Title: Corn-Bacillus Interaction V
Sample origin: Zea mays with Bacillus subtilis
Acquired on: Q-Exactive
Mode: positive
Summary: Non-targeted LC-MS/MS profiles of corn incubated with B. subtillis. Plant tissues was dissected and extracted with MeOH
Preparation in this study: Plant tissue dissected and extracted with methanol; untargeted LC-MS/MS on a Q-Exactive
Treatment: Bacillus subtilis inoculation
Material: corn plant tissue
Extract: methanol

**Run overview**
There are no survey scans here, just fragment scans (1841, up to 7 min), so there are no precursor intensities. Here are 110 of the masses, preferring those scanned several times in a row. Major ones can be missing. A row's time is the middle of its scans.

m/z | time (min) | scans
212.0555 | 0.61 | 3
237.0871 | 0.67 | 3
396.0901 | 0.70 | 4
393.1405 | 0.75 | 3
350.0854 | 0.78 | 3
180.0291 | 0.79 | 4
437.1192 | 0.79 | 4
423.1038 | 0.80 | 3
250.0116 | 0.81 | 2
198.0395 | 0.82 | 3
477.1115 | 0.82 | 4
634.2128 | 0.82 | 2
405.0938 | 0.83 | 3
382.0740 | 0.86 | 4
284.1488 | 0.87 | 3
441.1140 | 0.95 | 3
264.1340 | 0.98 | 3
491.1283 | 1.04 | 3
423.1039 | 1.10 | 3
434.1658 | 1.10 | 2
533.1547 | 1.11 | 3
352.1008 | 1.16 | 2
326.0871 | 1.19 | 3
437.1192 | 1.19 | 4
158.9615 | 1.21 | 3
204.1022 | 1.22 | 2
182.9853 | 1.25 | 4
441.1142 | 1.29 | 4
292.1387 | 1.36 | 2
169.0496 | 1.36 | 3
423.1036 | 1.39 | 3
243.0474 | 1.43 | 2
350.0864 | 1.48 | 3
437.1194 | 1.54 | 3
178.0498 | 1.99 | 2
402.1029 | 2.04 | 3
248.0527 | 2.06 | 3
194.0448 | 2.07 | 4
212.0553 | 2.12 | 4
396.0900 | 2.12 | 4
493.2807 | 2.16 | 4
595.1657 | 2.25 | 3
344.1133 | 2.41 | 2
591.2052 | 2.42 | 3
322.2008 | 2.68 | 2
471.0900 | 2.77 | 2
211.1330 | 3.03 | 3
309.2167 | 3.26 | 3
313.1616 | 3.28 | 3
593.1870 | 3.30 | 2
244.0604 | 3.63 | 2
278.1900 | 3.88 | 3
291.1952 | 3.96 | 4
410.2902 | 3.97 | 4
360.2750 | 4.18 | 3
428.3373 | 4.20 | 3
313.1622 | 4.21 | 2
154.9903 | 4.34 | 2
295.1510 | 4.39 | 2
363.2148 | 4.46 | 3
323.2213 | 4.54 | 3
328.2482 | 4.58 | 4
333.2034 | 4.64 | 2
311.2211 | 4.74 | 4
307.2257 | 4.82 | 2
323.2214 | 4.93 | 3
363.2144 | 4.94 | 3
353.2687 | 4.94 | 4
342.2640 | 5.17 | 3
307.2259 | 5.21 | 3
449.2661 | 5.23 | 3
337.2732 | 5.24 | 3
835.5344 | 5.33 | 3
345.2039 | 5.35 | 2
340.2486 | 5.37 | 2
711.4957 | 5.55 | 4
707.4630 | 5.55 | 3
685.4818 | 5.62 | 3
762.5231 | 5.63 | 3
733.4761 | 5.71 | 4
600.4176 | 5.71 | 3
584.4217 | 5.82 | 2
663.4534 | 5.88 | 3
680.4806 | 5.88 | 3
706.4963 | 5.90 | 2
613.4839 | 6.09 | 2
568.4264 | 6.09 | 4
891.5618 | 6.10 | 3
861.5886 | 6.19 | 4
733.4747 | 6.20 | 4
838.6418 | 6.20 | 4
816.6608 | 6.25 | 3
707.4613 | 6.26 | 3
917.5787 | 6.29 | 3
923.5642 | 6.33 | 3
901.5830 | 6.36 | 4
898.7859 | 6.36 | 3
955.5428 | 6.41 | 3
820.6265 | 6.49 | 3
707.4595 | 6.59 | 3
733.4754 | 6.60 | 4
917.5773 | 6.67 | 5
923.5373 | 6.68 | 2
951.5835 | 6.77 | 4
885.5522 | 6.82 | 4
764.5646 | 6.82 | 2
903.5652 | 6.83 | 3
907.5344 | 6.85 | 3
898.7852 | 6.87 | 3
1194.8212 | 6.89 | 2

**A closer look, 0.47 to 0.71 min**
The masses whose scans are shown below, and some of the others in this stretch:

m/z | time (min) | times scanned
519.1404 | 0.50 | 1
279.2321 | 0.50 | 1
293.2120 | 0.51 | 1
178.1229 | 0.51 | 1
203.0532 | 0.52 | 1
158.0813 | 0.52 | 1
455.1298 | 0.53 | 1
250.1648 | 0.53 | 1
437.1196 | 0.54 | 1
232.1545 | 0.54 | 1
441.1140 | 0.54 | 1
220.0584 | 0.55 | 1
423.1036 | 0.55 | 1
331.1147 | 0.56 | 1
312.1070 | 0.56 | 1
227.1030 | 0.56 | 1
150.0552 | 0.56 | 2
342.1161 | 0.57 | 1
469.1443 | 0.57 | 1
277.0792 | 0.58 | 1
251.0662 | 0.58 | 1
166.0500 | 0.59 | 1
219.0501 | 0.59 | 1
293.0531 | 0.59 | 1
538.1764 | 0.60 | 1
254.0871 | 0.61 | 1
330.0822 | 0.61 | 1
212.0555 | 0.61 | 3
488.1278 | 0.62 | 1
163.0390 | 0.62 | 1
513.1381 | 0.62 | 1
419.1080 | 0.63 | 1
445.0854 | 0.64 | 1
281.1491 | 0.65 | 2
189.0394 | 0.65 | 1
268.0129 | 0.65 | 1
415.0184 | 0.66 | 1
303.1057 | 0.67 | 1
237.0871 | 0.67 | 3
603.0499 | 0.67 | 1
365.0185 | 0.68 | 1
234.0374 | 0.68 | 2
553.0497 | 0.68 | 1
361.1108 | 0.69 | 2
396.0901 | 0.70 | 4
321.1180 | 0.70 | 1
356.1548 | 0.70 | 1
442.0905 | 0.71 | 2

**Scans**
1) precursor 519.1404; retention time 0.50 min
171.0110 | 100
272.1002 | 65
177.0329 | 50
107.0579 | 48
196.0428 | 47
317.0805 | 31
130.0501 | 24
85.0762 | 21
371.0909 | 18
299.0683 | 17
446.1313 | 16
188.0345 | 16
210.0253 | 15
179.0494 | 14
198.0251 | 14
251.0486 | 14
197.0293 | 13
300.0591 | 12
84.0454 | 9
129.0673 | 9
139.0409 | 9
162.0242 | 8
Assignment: Tentative composition C19H27N4O11S+. This scan alone may not settle the call. Confidence 0.74.
Fragment ions: 371.0909 = C15H19N2O7S+; 317.0805 = C12H17N2O6S+; 300.0591 = C11H12N2O8+•; 299.0683 = C12H15N2O5S+; 272.1002 = C11H16N2O6+•; 210.0253 = C5H8NO8+; 198.0251 = C4H8NO8+; 197.0293 = C5H9O8+; 196.0428 = C9H10NO2S+; 171.0110 = C7H7O3S+; 130.0501 = C5H8NO3+; 85.0762 = C4H9N2+

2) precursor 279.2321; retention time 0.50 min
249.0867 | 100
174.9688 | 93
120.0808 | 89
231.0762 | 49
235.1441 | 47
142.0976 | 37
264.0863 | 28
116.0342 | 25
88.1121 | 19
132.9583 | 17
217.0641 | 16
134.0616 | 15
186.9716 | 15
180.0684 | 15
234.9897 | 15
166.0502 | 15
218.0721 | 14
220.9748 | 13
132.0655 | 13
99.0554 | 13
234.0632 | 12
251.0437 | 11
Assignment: Fragments with one fitting formula: 88.1121 C5H14N+.

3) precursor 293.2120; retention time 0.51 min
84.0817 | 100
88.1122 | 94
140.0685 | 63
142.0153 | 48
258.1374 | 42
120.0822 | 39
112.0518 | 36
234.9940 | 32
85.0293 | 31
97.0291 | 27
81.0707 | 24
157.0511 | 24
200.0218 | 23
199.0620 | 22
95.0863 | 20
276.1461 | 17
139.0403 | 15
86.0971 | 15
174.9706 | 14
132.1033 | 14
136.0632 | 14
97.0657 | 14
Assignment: Fragments with one fitting formula: 97.0291 C5H5O2+, 95.0863 C7H11+, 88.1122 C5H14N+, 86.0971 C5H12N+.

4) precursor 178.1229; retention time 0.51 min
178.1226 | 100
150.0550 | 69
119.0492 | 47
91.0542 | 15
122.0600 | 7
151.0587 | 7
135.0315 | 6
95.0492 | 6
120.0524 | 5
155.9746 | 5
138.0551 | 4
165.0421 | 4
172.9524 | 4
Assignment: Tentative composition C11H16NO+.

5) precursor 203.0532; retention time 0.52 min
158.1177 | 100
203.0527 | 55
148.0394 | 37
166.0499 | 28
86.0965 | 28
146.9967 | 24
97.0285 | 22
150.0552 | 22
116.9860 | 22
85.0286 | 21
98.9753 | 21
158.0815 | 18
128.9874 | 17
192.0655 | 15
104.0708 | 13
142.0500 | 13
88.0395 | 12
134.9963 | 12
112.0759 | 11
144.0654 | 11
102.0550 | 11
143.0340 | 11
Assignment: Fragments with one fitting formula: 97.0285 C5H5O2+.

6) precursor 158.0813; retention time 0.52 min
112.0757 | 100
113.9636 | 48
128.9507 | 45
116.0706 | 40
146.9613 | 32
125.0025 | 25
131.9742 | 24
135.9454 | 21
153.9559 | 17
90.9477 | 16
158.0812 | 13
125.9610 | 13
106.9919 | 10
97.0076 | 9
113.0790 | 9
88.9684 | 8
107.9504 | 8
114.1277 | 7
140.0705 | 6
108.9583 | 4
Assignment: Likely formula C7H11NO3 ([M+H]+, ion C7H12NO3+). Much of the strong signal is not assigned to this ion.

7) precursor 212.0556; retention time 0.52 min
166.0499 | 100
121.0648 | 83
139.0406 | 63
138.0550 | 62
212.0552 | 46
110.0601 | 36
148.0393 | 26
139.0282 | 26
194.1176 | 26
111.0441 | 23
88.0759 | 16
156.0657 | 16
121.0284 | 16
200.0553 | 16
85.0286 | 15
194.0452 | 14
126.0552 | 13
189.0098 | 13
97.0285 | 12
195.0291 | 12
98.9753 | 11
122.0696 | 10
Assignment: Likely formula C9H9NO5 ([M+H]+, ion C9H10NO5+). Confidence 0.89.
Fragment ions: 212.0552 = C9H10NO5+ precursor; 195.0291 = C9H7O5+ (NH3 lost); 194.0452 = C9H8NO4+ (H2O lost); 166.0499 = C8H8NO3+ (CH2O2 lost); 156.0657 = C7H10NO3+ (C2O2 lost); 148.0393 = C8H6NO2+ (CH2O2 + H2O lost); 138.0550 = C7H8NO2+ (C2H2O3 lost); 126.0552 = C6H8NO2+ (C3H2O3 lost); 121.0648 = C8H9O+ (CHNO4 lost); 121.0284 = C7H5O2+ (C2H5NO3 lost); 111.0441 = C6H7O2+; 110.0601 = C6H8NO+; 97.0285 = C5H5O2+; 85.0286 = C4H5O2+

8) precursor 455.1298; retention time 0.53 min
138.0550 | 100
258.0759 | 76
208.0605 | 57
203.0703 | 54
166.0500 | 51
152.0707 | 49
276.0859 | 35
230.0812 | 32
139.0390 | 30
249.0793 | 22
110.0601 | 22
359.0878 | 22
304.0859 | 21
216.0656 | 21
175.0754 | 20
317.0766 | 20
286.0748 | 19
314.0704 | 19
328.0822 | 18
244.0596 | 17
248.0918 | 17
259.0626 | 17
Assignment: Formula candidates: C19H23N2O11+ 0.74. Top candidate: [M+H]+ of C19H22N2O11. Assuming C19H23N2O11+: fragments: 359.0878 C17H15N2O7+, 328.0822 C17H14NO6+, 317.0766 C15H13N2O6+, 314.0704 C9H16NO11+, 276.0859 C14H14NO5+, 258.0759 C14H12NO4+, 248.0918 C13H14NO4+, 244.0596 C13H10NO4+, 230.0812 C13H12NO3+, 216.0656 C12H10NO3+, 208.0605 C10H10NO4+, 203.0703 C12H11O3+, 175.0754 C11H11O2+, 166.0500 C8H8NO3+, 152.0707 C8H10NO2+, 139.0390 C7H7O3+, 138.0550 C7H8NO2+, 110.0601 C6H8NO+.

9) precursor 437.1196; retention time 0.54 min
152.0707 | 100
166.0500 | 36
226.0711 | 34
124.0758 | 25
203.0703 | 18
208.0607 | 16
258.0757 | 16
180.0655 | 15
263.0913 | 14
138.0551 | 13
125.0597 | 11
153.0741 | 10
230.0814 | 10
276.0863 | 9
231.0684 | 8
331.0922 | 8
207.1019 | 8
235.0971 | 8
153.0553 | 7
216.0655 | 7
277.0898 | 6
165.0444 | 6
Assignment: Formula candidates: C19H21N2O10+ 0.53; C20H25N2O5S2+ 0.18. Top candidate: [M+H]+ of C19H20N2O10. Assuming C19H21N2O10+: assigned product ions: 331.0922 C16H15N2O6+, 276.0863 C14H14NO5+, 263.0913 C14H15O5+, 258.0757 C14H12NO4+, 235.0971 C13H15O4+, 230.0814 C13H12NO3+, 226.0711 C10H12NO5+, 216.0655 C12H10NO3+, 208.0607 C10H10NO4+, 207.1019 C12H15O3+, 203.0703 C12H11O3+, 180.0655 C9H10NO3+, 166.0500 C8H8NO3+, 153.0553 C8H9O3+, 152.0707 C8H10NO2+, 138.0551 C7H8NO2+, 125.0597 C7H9O2+, 124.0758 C7H10NO+.

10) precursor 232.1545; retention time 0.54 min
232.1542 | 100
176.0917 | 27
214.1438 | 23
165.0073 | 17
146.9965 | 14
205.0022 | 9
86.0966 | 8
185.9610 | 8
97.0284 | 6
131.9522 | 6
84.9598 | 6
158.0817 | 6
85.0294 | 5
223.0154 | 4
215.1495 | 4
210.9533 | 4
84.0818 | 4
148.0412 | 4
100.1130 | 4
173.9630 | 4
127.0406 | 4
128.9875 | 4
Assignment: The ion is C11H22NO4+. This scan alone may not settle the call.

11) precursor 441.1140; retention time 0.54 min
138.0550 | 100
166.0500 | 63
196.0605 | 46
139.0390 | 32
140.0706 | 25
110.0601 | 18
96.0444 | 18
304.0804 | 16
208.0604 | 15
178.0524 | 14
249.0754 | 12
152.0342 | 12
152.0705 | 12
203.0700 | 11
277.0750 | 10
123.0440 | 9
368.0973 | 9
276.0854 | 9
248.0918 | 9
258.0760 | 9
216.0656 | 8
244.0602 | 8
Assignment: Formula candidates: C18H21N2O11+ 0.86. Top candidate: [M+H]+ of C18H20N2O11. Assuming C18H21N2O11+: assigned ions: 368.0973 C16H18NO9+, 304.0804 C15H14NO6+, 276.0854 C14H14NO5+, 258.0760 C14H12NO4+, 249.0754 C13H13O5+, 248.0918 C13H14NO4+, 244.0602 C13H10NO4+, 216.0656 C12H10NO3+, 208.0604 C10H10NO4+, 203.0700 C12H11O3+, 196.0605 C9H10NO4+, 166.0500 C8H8NO3+, 152.0705 C8H10NO2+, 152.0342 C7H6NO3+, 140.0706 C7H10NO2+, 139.0390 C7H7O3+, 138.0550 C7H8NO2+, 123.0440 C7H7O2+, 110.0601 C6H8NO+, 96.0444 C5H6NO+.

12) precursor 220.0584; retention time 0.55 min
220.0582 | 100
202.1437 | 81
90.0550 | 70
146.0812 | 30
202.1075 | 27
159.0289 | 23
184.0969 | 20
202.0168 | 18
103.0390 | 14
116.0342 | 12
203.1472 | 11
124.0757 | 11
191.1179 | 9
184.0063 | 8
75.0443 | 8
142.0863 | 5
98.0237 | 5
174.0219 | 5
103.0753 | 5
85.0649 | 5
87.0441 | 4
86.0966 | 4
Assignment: Fragments with one fitting formula: 124.0757 C7H10NO+, 116.0342 C4H6NO3+, 103.0390 C4H7O3+, 98.0237 C4H4NO2+, 90.0550 C3H8NO2+, 87.0441 C4H7O2+, 85.0649 C5H9O+, 75.0443 C3H7O2+.

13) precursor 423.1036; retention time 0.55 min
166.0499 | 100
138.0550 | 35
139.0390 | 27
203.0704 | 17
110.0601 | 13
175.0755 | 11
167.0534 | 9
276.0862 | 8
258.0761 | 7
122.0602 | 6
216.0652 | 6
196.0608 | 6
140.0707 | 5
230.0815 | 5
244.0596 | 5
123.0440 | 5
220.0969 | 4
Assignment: Appears at about the same time as scan 7, and together they fit one molecule, C9H9NO5, as [M+H]+ there and [2M+H]+ here. [2M+H]+ of C9H9NO5; best candidate, uncertain: DIMBOA, COc1ccc2c(c1)OC(O)C(=O)N2O. Another ion of the same compound would help confirm this. Confidence 0.63.
Fragment ions: 276.0862 = C14H14NO5+; 258.0761 = C14H12NO4+; 244.0596 = C13H10NO4+; 230.0815 = C13H12NO3+; 220.0969 = C12H14NO3+; 216.0652 = C12H10NO3+; 203.0704 = C12H11O3+; 196.0608 = C9H10NO4+; 175.0755 = C11H11O2+; 166.0499 = C8H8NO3+; 140.0707 = C7H10NO2+; 139.0390 = C7H7O3+; 138.0550 = C7H8NO2+; 123.0440 = C7H7O2+; 122.0602 = C7H8NO+; 110.0601 = C6H8NO+

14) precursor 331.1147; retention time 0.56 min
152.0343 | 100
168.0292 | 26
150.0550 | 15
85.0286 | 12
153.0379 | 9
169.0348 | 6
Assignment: Likely formula C13H15NO8 ([M+NH4]+, ion C13H19N2O8+). Confidence 0.71.
Fragment ions: 168.0292 = C7H6NO4+; 152.0343 = C7H6NO3+; 150.0550 = C8H8NO2+; 85.0286 = C4H5O2+

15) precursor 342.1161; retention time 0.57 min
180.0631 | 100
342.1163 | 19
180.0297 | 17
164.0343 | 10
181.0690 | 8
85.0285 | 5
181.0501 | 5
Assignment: Likely formula C13H21NO8 ([M+Na]+, ion C13H21NNaO8+). Confidence 0.83.
Fragment ions: 342.1163 = C13H21NNaO8+ precursor; 181.0501 = C9H9O4+; 180.0631 = C7H11NNaO3+; 180.0297 = C8H6NO4+; 164.0343 = C8H6NO3+; 85.0285 = C4H5O2+

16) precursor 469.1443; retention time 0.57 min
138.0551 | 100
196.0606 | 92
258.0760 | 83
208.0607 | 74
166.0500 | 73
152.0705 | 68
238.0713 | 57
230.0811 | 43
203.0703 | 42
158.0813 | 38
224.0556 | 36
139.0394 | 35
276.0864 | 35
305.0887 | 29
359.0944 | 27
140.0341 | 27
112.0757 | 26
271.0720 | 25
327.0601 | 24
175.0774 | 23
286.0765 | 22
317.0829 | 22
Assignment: Formula candidates: C20H25N2O11+ 0.37. Fragments with one fitting formula: 158.0813 C7H12NO3+, 152.0705 C8H10NO2+, 140.0341 C6H6NO3+, 139.0394 C7H7O3+, 138.0551 C7H8NO2+, 112.0757 C6H10NO+.

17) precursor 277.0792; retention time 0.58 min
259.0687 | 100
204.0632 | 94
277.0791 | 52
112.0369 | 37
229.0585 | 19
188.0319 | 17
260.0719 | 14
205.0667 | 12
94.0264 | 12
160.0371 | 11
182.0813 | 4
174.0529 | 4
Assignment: Tentative composition C11H14N2NaO5+. Another ion of the same compound would help confirm this. Confidence 0.84.
Fragment ions: 277.0791 = C11H14N2NaO5+ precursor; 259.0687 = C11H12N2NaO4+ (H2O lost); 229.0585 = C10H10N2NaO3+ (CH4O2 lost); 204.0632 = C9H11NNaO3+ (C2H3NO2 lost); 188.0319 = C8H7NNaO3+ (C3H7NO2 lost); 182.0813 = C9H12NO3+ (C2H2NNaO2 lost); 174.0529 = C8H9NNaO2+; 160.0371 = C7H7NNaO2+; 112.0369 = C3H7NNaO2+; 94.0264 = C3H5NNaO+

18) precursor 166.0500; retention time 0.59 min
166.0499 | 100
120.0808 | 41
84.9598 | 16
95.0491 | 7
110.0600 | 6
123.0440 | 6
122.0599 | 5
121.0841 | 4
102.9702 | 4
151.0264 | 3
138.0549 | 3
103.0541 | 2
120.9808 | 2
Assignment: Tentative composition C8H8NO3+. This scan alone may not settle the call.

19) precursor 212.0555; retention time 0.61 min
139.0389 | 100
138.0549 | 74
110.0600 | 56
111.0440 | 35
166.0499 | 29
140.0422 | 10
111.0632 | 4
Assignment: Elutes with scan 13, and together they fit one molecule, C9H9NO5, as [2M+H]+ there and [M+H]+ here. [M+H]+ of C9H9NO5, probably DIMBOA, COc1ccc2c(c1)OC(O)C(=O)N2O. Confidence 0.74.
Fragment ions: 166.0499 = C8H8NO3+ (CH2O2 lost); 139.0389 = C7H7O3+ (C2H3NO2 lost); 138.0549 = C7H8NO2+ (C2H2O3 lost); 111.0440 = C6H7O2+; 110.0600 = C6H8NO+
Structure candidates for C9H9NO5 [M+H]+, most likely first: DIMBOA, COc1ccc2c(c1)OC(O)C(=O)N2O 0.74; 2,5-dihydroxy-7-methoxy-4H-1,4-benzoxazin-3-one, COc1cc(O)c2c(c1)OC(O)C(=O)N2 0.03; something else 0.23

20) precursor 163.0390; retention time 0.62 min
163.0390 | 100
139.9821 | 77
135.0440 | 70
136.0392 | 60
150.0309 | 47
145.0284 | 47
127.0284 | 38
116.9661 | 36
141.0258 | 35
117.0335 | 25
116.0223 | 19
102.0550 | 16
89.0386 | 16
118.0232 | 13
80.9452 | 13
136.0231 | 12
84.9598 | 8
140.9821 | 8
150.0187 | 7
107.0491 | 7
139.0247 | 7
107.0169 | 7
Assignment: The ion is C9H7O3+. Much of the strong signal is not assigned to this ion.

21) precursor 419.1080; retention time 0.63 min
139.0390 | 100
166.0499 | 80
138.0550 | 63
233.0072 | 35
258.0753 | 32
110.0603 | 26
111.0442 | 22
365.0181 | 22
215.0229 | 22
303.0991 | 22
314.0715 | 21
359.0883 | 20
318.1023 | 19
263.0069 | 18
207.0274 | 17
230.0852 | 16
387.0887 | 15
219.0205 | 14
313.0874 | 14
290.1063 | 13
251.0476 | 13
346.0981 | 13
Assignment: Precursor loses C2H4O2 to 359.0883. Fragments with one fitting formula: 139.0390 C7H7O3+, 138.0550 C7H8NO2+, 111.0442 C6H7O2+, 110.0603 C6H8NO+.

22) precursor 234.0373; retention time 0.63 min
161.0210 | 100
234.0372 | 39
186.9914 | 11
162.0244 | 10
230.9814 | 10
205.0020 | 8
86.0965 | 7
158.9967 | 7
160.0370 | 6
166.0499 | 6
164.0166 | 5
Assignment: Comes out with scan 19, and the two masses fit one molecule, C9H9NO5, as [M+H]+ there and [M+Na]+ here. [M+Na]+ of C9H9NO5; best candidate, uncertain: DIMBOA, COc1ccc2c(c1)OC(O)C(=O)N2O. Another ion of the same compound would help confirm this. Confidence 0.70.
Fragment ions: 234.0372 = C9H9NNaO5+ precursor; 166.0499 = C8H8NO3+ (CHNaO2 lost); 161.0210 = C7H6NaO3+ (C2H3NO2 lost); 160.0370 = C7H7NNaO2+ (C2H2O3 lost)

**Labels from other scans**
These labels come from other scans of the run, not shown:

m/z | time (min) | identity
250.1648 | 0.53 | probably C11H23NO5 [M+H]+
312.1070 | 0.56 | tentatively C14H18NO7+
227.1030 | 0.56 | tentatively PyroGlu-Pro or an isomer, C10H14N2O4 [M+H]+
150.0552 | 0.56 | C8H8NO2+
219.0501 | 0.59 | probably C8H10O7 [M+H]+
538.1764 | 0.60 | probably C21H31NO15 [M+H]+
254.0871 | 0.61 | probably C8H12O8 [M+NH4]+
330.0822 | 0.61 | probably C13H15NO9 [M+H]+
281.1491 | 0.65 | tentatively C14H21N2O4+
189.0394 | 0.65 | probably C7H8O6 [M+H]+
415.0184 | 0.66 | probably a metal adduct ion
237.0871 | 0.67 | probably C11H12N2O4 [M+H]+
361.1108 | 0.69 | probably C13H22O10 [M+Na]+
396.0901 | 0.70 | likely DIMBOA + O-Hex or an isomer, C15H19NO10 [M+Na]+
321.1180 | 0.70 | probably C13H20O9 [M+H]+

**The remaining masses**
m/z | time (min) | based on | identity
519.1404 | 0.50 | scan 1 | tentatively C19H27N4O11S+
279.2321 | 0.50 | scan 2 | unknown
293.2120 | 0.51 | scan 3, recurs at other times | unknown (perhaps background, or a peak's tail)
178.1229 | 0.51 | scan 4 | tentatively C11H16NO+
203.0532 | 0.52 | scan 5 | unknown
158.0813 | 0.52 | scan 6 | probably C7H11NO3 [M+H]+ (the spectrum may be mixed)
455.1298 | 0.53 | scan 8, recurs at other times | unknown (perhaps background, or a peak's tail)
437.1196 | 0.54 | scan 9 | unknown
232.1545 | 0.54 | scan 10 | probably C11H22NO4+
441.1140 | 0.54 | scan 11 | unknown
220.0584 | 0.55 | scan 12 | unknown
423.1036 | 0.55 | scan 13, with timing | probably [2M+H]+ of the molecule that gives 212.0555 (likely DIMBOA)
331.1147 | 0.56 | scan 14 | probably C13H15NO8 [M+NH4]+
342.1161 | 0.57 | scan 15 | probably C13H21NO8 [M+Na]+
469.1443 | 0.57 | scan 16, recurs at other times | unknown (perhaps background, or a peak's tail)
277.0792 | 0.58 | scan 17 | tentatively C11H14N2NaO5+
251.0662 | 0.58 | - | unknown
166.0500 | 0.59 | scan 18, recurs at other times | tentatively C8H8NO3+ (perhaps background, or a peak's tail)
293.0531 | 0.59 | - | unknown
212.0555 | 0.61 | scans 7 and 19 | likely DIMBOA, C9H9NO5 [M+H]+
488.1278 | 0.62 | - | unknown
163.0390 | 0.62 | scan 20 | probably C9H7O3+ (the spectrum may be mixed)
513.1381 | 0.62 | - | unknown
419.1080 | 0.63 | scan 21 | unknown
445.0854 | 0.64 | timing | probably [2M+Na]+ of the molecule that gives 212.0555 (likely DIMBOA)
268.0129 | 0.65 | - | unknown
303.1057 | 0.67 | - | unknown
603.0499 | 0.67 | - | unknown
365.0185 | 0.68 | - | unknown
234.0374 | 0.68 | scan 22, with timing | probably [M+Na]+ of the molecule that gives 212.0555 (likely DIMBOA)
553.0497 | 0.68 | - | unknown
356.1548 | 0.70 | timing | probably [M+NH4]+ of the molecule that gives 361.1108 (C13H22O10)
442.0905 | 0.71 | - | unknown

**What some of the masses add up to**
- At 0.61 min, 4 masses probably come from one molecule, likely DIMBOA (C9H9NO5): 212.0555 [M+H]+, 234.0374 [M+Na]+, 423.1036 [2M+H]+ and 445.0854 [2M+Na]+.
- At 0.69 min, 2 masses probably come from one molecule, C13H22O10: 361.1108 [M+Na]+ and 356.1548 [M+NH4]+.